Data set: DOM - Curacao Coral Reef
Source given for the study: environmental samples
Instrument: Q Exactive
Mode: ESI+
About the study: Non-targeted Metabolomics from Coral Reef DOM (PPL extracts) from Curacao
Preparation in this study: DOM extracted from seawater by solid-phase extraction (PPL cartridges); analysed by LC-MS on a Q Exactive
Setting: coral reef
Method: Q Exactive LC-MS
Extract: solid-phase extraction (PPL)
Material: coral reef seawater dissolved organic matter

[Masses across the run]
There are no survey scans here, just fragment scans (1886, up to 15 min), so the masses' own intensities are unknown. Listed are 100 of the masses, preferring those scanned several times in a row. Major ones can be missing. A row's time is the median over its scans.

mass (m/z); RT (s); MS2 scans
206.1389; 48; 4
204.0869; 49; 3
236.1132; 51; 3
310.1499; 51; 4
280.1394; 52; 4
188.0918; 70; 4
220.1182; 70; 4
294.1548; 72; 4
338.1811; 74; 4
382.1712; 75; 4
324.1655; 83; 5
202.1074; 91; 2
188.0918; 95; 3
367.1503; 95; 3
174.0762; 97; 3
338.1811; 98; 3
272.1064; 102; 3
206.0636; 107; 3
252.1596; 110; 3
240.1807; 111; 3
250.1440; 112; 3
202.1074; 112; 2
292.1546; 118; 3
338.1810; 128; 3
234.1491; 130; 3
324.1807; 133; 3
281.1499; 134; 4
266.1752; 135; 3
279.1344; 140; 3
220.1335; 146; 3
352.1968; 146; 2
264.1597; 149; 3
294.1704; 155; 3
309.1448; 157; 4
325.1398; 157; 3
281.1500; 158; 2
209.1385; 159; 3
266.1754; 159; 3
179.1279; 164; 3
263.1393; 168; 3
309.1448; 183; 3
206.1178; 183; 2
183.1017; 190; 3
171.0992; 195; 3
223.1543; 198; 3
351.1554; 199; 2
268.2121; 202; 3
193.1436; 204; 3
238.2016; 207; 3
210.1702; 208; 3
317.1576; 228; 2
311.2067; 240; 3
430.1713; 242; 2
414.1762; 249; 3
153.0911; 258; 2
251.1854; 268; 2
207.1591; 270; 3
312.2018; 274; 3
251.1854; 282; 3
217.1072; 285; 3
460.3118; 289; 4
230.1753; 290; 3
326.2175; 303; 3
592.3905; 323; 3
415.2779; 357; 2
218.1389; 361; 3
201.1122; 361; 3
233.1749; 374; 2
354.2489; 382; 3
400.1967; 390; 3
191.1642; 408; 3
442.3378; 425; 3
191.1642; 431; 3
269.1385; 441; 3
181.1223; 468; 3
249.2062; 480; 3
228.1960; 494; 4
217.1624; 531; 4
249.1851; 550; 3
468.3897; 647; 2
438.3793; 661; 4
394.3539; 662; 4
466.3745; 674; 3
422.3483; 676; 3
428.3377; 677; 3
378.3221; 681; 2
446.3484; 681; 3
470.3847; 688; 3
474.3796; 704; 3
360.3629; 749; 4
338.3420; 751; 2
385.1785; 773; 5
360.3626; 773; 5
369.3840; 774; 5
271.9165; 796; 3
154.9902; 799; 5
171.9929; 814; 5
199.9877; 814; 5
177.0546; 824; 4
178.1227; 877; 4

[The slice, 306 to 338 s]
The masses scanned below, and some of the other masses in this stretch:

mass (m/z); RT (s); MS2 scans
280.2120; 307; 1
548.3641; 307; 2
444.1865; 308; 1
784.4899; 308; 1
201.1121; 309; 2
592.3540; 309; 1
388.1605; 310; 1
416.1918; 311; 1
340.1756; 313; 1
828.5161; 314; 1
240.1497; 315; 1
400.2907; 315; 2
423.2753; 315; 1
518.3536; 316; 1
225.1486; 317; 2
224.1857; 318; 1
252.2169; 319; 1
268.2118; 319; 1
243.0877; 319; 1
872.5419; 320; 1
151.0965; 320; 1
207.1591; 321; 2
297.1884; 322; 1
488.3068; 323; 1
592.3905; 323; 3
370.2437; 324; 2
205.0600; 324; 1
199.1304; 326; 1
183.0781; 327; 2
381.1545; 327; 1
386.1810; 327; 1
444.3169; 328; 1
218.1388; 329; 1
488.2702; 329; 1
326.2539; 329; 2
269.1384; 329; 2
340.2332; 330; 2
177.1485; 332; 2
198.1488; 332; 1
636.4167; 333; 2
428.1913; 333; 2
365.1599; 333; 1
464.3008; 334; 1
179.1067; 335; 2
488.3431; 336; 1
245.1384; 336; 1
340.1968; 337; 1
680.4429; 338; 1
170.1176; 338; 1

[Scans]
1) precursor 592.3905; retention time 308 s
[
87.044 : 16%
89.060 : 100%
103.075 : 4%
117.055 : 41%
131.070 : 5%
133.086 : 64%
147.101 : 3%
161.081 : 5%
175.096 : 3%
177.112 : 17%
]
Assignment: [M+NH4]+ of C26H54O13; a weak lead is OCCOCCOCCOCCOCCOCCCCOCCOCCOCCOCCOCCOCCO or something close to it.
Assigned peaks:
177.112 C8H17O4+
161.081 C7H13O4+
133.086 C6H13O3+
131.070 C6H11O3+
117.055 C5H9O3+
89.060 C4H9O2+
87.044 C4H7O2+

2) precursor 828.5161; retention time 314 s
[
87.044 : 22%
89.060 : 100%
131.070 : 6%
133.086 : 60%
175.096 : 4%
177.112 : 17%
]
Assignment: Likely OCCOCCOCCOCCOCCOCCOCCOCCOCCOCCOCCOCCOCCOCCOCCOCCOCCOCCO (C36H74O19, [M+NH4]+). Class: Organooxygen compounds.
Chance of each structure for C36H74O19 [M+NH4]+:
0.70 OCCOCCOCCOCCOCCOCCOCCOCCOCCOCCOCCOCCOCCOCCOCCOCCOCCOCCO
0.30 none of these
Assigned peaks:
177.112 C8H17O4+ (*CCOCCOCCOCCO)
133.086 C6H13O3+ (*CCOCCOCCO)
131.070 C6H11O3+
89.060 C4H9O2+ (*CCOCCO)
87.044 C4H7O2+

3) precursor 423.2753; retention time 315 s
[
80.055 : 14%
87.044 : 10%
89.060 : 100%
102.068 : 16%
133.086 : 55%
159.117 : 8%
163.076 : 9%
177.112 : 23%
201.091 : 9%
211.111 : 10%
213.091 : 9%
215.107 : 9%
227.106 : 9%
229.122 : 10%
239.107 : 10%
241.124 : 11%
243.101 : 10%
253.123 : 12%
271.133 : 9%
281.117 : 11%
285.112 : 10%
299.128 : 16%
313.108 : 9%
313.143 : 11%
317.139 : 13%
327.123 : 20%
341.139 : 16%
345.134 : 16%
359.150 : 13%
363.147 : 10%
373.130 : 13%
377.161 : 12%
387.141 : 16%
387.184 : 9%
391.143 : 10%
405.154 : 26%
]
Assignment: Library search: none. No formula scored well. By mass alone: 159.117 C12H15+, 133.086 C6H13O3+, 89.060 C4H9O2+, 87.044 C4H7O2+. Often a marker: 133.086 (polyethylene glycol unit), 89.060 (polyethylene glycol unit); isomers are possible.

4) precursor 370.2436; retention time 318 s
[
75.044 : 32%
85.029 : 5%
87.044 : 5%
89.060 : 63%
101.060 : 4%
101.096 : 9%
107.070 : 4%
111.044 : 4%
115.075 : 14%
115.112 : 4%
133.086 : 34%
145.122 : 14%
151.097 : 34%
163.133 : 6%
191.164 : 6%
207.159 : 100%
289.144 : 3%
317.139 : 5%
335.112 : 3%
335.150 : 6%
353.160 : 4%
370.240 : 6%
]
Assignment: Tentative composition C16H36NO8+.
Assigned peaks:
370.240 C16H36NO8+ precursor
207.159 C10H23O4+ (C6H13NO4 lost)
191.164 C10H23O3+ (C6H13NO5 lost)
163.133 C8H19O3+
151.097 C6H15O4+
145.122 C8H17O2+
133.086 C6H13O3+
115.075 C6H11O2+
107.070 C4H11O3+
101.096 C6H13O+
89.060 C4H9O2+
87.044 C4H7O2+
85.029 C4H5O2+
75.044 C3H7O2+

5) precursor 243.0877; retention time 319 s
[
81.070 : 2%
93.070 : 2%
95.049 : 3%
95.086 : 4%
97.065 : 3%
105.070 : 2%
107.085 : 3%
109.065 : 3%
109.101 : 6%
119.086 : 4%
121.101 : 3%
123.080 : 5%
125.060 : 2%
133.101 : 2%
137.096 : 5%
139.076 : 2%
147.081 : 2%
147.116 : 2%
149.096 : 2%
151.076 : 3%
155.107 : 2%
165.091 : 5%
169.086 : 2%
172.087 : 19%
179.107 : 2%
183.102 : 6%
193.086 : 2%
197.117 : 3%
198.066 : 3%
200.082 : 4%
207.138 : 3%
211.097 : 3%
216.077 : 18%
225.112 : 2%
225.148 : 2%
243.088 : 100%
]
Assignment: Likely lumichrome, Cc1cc2nc3[nH]c(=O)[nH]c(=O)c3nc2cc1C or a close isomer (C12H10N4O2, [M+H]+).

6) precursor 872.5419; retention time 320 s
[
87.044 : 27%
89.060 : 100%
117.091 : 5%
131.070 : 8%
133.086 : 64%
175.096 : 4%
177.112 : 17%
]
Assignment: Likely OCCOCCOCCOCCOCCOCCOCCOCCOCCOCCOCCOCCOCCOCCOCCOCCOCCOCCOCCO (C38H78O20, [M+NH4]+). Class: Organooxygen compounds.
Chance of each structure for C38H78O20 [M+NH4]+:
0.73 OCCOCCOCCOCCOCCOCCOCCOCCOCCOCCOCCOCCOCCOCCOCCOCCOCCOCCOCCO
0.27 none of these
Assigned peaks:
177.112 C8H17O4+ (*CCOCCOCCOCCO)
133.086 C6H13O3+ (*CCOCCOCCO)
131.070 C6H11O3+
117.091 C6H13O2+
89.060 C4H9O2+ (*CCOCCO)
87.044 C4H7O2+

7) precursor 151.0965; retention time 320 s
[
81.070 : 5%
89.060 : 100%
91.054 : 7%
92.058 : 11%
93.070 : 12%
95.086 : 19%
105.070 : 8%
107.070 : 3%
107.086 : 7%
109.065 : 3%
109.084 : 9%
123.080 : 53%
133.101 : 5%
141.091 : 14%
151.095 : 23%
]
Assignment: Likely Triethylene glycol, OCCOCCOCCO (C6H14O4, [M+H]+).

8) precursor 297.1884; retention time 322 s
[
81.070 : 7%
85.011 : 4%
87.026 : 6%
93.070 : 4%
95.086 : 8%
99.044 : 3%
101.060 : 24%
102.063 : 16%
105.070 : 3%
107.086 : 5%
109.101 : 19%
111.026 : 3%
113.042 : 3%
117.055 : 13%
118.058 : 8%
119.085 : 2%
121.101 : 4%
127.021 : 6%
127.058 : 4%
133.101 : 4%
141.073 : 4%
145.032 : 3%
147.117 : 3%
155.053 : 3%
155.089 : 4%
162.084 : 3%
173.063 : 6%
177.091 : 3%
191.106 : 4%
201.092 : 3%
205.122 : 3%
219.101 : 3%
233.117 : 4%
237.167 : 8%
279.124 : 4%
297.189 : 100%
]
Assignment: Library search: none. No formula scored well. Losses from the precursor: C2H4O2 to 237.167. By mass alone: 147.117 C11H15+, 133.101 C10H13+, 121.101 C9H13+, 119.085 C9H11+, 109.101 C8H13+, 107.086 C8H11+, 105.070 C8H9+, 101.060 C5H9O2+, 99.044 C5H7O2+, 95.086 C7H11+, 93.070 C7H9+, 81.070 C6H9+.

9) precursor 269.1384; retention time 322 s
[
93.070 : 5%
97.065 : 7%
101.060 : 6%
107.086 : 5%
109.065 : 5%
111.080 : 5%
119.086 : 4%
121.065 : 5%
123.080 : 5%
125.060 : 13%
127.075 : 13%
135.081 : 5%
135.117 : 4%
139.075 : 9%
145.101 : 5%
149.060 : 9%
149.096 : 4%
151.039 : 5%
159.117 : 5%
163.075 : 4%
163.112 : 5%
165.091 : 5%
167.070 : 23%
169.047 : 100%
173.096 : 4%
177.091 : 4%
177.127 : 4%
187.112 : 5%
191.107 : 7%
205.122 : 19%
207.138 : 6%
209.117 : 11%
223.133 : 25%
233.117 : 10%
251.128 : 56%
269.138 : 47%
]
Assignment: Ion C14H21O5+, likely [M+H]+ of C14H20O5; structure open.
Assigned peaks:
269.138 C14H21O5+ precursor
251.128 C14H19O4+ (H2O lost)
233.117 C14H17O3+ (2 H2O lost)
223.133 C13H19O3+ (CH2O2 lost)
209.117 C12H17O3+ (C2H4O2 lost)
207.138 C13H19O2+ (CH2O3 lost)
205.122 C13H17O2+ (CH2O2 + H2O lost)
191.107 C12H15O2+ (C2H6O3 lost)
187.112 C13H15O+
177.127 C12H17O+ (C2H4O4 lost)
177.091 C11H13O2+ (C3H8O3 lost)
173.096 C12H13O+
167.070 C9H11O3+ (C5H10O2 lost)
165.091 C10H13O2+ (C4H8O3 lost)
163.112 C11H15O+ (C3H6O4 lost)
163.075 C10H11O2+ (C4H10O3 lost)
159.117 C12H15+ (C2H6O5 lost)
151.039 C8H7O3+ (C6H14O2 lost)
149.096 C10H13O+ (C4H8O4 lost)
149.060 C9H9O2+ (C5H12O3 lost)
145.101 C11H13+ (C3H8O5 lost)
139.075 C8H11O2+ (C6H10O3 lost)
135.117 C10H15+ (C4H6O5 lost)
135.081 C9H11O+ (C5H10O4 lost)
127.075 C7H11O2+ (C7H10O3 lost)
125.060 C7H9O2+ (C7H12O3 lost)
123.080 C8H11O+ (C6H10O4 lost)
121.065 C8H9O+ (C6H12O4 lost)
119.086 C9H11+ (C5H10O5 lost)
111.080 C7H11O+ (C7H10O4 lost)
109.065 C7H9O+ (C7H12O4 lost)
107.086 C8H11+ (C6H10O5 lost)
101.060 C5H9O2+ (C9H12O3 lost)
97.065 C6H9O+ (C8H12O4 lost)
93.070 C7H9+ (C7H12O5 lost)

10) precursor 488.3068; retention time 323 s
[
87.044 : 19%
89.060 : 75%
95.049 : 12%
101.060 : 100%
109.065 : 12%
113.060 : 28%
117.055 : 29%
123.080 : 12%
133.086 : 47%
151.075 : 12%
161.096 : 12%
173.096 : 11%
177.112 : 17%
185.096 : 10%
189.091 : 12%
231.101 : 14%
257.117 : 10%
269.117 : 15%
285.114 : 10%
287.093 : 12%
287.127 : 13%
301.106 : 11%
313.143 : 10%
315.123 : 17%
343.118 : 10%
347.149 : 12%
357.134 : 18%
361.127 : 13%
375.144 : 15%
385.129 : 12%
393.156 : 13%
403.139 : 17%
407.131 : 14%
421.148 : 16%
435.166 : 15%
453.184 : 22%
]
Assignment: Ion C21H46NO11+, likely [M+NH4]+ of C21H42O11; structure open. This scan alone may not settle the call.
Assigned peaks:
257.117 C16H17O3+
231.101 C14H15O3+
189.091 C12H13O2+
185.096 C13H13O+
177.112 C8H17O4+
173.096 C12H13O+
161.096 C11H13O+
151.075 C9H11O2+
133.086 C6H13O3+
123.080 C8H11O+
117.055 C5H9O3+
113.060 C6H9O2+
109.065 C7H9O+
101.060 C5H9O2+
95.049 C6H7O+
89.060 C4H9O2+
87.044 C4H7O2+

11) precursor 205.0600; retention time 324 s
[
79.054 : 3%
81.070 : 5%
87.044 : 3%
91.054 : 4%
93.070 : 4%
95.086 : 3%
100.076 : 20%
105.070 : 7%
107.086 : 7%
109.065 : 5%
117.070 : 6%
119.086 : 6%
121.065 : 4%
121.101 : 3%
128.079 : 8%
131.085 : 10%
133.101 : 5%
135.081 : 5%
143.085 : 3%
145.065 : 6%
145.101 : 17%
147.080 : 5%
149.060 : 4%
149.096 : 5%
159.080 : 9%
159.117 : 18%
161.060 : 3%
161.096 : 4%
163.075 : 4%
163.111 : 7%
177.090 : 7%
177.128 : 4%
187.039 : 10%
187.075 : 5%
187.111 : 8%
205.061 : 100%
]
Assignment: The ion is C6H15NaO4P+. This ion alone may not settle the call.

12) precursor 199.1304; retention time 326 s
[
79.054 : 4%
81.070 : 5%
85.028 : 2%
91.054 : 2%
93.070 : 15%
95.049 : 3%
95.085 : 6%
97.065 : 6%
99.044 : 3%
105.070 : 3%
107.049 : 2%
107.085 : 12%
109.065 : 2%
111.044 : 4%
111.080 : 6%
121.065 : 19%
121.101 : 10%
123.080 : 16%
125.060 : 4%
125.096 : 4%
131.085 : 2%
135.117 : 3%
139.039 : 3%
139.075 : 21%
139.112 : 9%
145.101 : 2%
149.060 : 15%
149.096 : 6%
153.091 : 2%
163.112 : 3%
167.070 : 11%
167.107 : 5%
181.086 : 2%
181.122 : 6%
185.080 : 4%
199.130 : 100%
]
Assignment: Tentative composition C9H20NaO3+. This ion alone may not settle the call.

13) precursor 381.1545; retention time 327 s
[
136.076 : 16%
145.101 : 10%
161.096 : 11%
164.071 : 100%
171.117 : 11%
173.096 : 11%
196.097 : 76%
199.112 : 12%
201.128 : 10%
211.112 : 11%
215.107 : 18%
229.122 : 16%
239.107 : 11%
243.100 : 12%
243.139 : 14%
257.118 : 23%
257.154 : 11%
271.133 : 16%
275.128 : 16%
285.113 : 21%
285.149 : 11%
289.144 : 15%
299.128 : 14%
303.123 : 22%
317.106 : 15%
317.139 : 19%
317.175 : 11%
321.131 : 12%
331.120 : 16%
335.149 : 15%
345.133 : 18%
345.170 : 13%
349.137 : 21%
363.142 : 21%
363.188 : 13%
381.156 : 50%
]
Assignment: Ion C19H25O8+, likely [M+H]+ of C19H24O8; structure open.
Assigned peaks:
381.156 C19H25O8+ precursor
345.133 C19H21O6+ (2 H2O lost)
335.149 C18H23O6+ (CH2O2 lost)
317.139 C18H21O5+ (CH2O2 + H2O lost)
303.123 C17H19O5+ (C2H6O3 lost)
299.128 C18H19O4+
289.144 C17H21O4+ (C2H4O4 lost)
285.149 C18H21O3+ (CH4O5 lost)
285.113 C17H17O4+
275.128 C16H19O4+ (C3H6O4 lost)
271.133 C17H19O3+ (C2H6O5 lost)
257.154 C17H21O2+ (C2H4O6 lost)
257.118 C16H17O3+ (C3H8O5 lost)
243.139 C16H19O2+ (C3H6O6 lost)
239.107 C16H15O2+
229.122 C15H17O2+ (C4H8O6 lost)
215.107 C14H15O2+ (C5H10O6 lost)
211.112 C15H15O+ (C4H10O7 lost)
201.128 C14H17O+ (C5H8O7 lost)
199.112 C14H15O+ (C5H10O7 lost)
173.096 C12H13O+
171.117 C13H15+
161.096 C11H13O+
145.101 C11H13+

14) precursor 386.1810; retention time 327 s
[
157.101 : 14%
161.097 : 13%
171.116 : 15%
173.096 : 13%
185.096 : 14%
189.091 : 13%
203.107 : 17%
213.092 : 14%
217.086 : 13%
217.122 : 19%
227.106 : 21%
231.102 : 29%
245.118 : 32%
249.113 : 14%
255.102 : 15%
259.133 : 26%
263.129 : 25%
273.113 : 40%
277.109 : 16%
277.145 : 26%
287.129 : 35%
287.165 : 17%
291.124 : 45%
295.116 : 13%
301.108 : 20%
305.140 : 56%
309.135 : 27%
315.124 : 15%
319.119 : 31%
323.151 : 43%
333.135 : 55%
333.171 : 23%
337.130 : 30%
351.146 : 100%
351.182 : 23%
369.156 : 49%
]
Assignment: The ion is C18H28NO8+. This scan alone may not settle the call.

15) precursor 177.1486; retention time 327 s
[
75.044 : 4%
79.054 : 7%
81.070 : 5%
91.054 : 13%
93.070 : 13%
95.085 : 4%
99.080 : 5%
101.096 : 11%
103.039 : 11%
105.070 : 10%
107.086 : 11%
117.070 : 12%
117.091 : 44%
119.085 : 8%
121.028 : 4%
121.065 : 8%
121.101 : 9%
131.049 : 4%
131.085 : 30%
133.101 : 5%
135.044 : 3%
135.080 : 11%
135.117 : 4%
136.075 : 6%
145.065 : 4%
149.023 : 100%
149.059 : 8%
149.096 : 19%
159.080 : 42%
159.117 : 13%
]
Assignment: Ion C9H21O3+, likely [M+H]+ of C9H20O3; structure open. Much of the strong signal is not assigned to this ion.

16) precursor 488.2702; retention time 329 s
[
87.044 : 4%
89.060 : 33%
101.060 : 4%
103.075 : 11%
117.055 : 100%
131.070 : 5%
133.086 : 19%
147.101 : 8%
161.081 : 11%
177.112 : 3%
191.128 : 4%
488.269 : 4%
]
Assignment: Ion C20H42NO12+, likely [M+NH4]+ of C20H38O12; structure open.
Assigned peaks:
488.269 C20H42NO12+ precursor
161.081 C7H13O4+
147.101 C7H15O3+
133.086 C6H13O3+
131.070 C6H11O3+
117.055 C5H9O3+
103.075 C5H11O2+
89.060 C4H9O2+
87.044 C4H7O2+

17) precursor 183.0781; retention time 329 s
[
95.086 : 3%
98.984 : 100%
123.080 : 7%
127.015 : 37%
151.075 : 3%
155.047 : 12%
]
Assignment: [M+H]+ of C6H15O4P: Triethyl phosphate, CCOP(=O)(OCC)OCC. Class: Organic phosphoric acids and derivatives.
Chance of each structure for C6H15O4P [M+H]+:
0.98 Triethyl phosphate, CCOP(=O)(OCC)OCC
0.02 none of these
Assigned peaks:
155.047 C4H12O4P+ (C2H4 lost)
127.015 C2H8O4P+ (C4H8 lost)
98.984 H4O4P+ (C6H12 lost)

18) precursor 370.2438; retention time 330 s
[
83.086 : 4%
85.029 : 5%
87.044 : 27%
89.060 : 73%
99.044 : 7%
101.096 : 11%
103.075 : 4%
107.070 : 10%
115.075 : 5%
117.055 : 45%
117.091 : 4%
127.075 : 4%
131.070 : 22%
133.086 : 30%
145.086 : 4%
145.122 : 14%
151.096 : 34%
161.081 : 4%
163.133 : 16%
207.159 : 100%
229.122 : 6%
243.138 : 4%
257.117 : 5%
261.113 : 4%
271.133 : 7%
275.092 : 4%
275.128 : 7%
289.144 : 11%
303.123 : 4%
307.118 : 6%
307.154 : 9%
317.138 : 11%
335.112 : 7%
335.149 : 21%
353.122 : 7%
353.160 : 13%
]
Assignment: Tentative composition C16H36NO8+.
Assigned peaks:
207.159 C10H23O4+ (C6H13NO4 lost)
163.133 C8H19O3+
151.096 C6H15O4+
145.122 C8H17O2+
133.086 C6H13O3+
131.070 C6H11O3+
117.091 C6H13O2+
117.055 C5H9O3+
115.075 C6H11O2+
107.070 C4H11O3+
103.075 C5H11O2+
101.096 C6H13O+
99.044 C5H7O2+
89.060 C4H9O2+
87.044 C4H7O2+
85.029 C4H5O2+

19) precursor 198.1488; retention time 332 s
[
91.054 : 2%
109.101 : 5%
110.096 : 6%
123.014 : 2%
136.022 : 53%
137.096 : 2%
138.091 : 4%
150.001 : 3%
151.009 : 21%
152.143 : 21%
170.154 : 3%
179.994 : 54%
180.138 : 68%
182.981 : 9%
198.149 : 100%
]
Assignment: The ion is C11H20NO2+.

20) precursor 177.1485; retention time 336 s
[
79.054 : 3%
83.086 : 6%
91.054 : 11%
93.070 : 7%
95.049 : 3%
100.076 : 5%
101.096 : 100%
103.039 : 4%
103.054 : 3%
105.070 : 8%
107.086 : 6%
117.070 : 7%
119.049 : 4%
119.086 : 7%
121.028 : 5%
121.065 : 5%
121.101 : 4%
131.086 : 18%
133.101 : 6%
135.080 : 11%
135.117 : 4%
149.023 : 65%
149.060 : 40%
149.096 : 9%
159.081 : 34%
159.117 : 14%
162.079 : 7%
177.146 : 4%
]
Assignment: Ion C9H21O3+, likely [M+H]+ of C9H20O3; structure open.

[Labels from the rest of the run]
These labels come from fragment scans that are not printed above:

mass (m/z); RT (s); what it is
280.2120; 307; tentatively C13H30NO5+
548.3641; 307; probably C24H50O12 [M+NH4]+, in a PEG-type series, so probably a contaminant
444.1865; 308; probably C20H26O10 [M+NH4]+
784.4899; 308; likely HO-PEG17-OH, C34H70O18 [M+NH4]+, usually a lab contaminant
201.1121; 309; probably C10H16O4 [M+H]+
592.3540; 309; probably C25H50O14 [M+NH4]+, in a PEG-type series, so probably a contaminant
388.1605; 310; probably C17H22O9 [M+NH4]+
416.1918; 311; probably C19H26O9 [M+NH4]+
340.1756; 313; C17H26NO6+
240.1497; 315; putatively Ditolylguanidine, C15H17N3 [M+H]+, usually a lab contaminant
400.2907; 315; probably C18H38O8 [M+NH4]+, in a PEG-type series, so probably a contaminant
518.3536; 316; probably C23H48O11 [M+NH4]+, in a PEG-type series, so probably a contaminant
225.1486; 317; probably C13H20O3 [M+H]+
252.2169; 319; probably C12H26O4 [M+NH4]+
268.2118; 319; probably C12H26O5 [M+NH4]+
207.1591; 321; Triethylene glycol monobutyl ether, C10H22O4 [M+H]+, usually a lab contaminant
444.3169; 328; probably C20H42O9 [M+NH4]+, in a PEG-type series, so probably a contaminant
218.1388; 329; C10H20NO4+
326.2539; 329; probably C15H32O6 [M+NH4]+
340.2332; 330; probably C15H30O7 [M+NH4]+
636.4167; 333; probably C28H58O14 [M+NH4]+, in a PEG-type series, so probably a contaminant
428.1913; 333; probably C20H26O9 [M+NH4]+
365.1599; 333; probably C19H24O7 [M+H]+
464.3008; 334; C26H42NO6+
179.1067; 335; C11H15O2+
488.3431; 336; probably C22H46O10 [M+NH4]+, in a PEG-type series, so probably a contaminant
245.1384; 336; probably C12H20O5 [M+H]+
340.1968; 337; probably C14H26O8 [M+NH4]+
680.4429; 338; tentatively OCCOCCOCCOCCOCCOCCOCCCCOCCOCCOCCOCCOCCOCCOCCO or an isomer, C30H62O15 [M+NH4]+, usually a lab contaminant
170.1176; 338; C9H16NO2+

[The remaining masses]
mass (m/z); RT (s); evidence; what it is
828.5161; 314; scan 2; likely OCCOCCOCCOCCOCCOCCOCCOCCOCCOCCOCCOCCOCCOCCOCCOCCOCCOCCO, C36H74O19 [M+NH4]+, usually a lab contaminant
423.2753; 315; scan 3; unknown
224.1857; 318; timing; probably [M+NH4]+ of the molecule that gives 207.1591 (Triethylene glycol monobutyl ether), usually a lab contaminant
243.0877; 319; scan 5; likely lumichrome or an isomer, C12H10N4O2 [M+H]+
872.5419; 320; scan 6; likely OCCOCCOCCOCCOCCOCCOCCOCCOCCOCCOCCOCCOCCOCCOCCOCCOCCOCCOCCO, C38H78O20 [M+NH4]+, usually a lab contaminant
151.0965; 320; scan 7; likely Triethylene glycol, C6H14O4 [M+H]+, usually a lab contaminant
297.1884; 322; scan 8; unknown
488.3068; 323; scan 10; probably C21H42O11 [M+NH4]+, in a PEG-type series, so probably a contaminant
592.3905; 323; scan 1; tentatively OCCOCCOCCOCCOCCOCCCCOCCOCCOCCOCCOCCOCCO or an isomer, C26H54O13 [M+NH4]+, usually a lab contaminant
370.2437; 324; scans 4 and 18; tentatively C16H36NO8+
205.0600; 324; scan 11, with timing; probably [M+Na]+ of the molecule that gives 183.0781 (Triethyl phosphate), usually a lab contaminant
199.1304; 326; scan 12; tentatively C9H20NaO3+
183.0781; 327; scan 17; Triethyl phosphate, C6H15O4P [M+H]+, usually a lab contaminant
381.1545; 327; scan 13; probably C19H24O8 [M+H]+
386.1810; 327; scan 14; probably C18H28NO8+
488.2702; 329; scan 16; probably C20H38O12 [M+NH4]+
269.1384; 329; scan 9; probably C14H20O5 [M+H]+
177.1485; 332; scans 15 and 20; probably C9H20O3 [M+H]+ (the spectrum may be mixed)
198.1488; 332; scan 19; probably C11H20NO2+

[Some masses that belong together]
- At 321 s, 2 masses probably come from one molecule, Triethylene glycol monobutyl ether (C10H22O4), usually a lab contaminant: 207.1591 [M+H]+ and 224.1857 [M+NH4]+.
- At 327 s, 2 masses probably come from one molecule, Triethyl phosphate (C6H15O4P), usually a lab contaminant: 183.0781 [M+H]+ and 205.0600 [M+Na]+.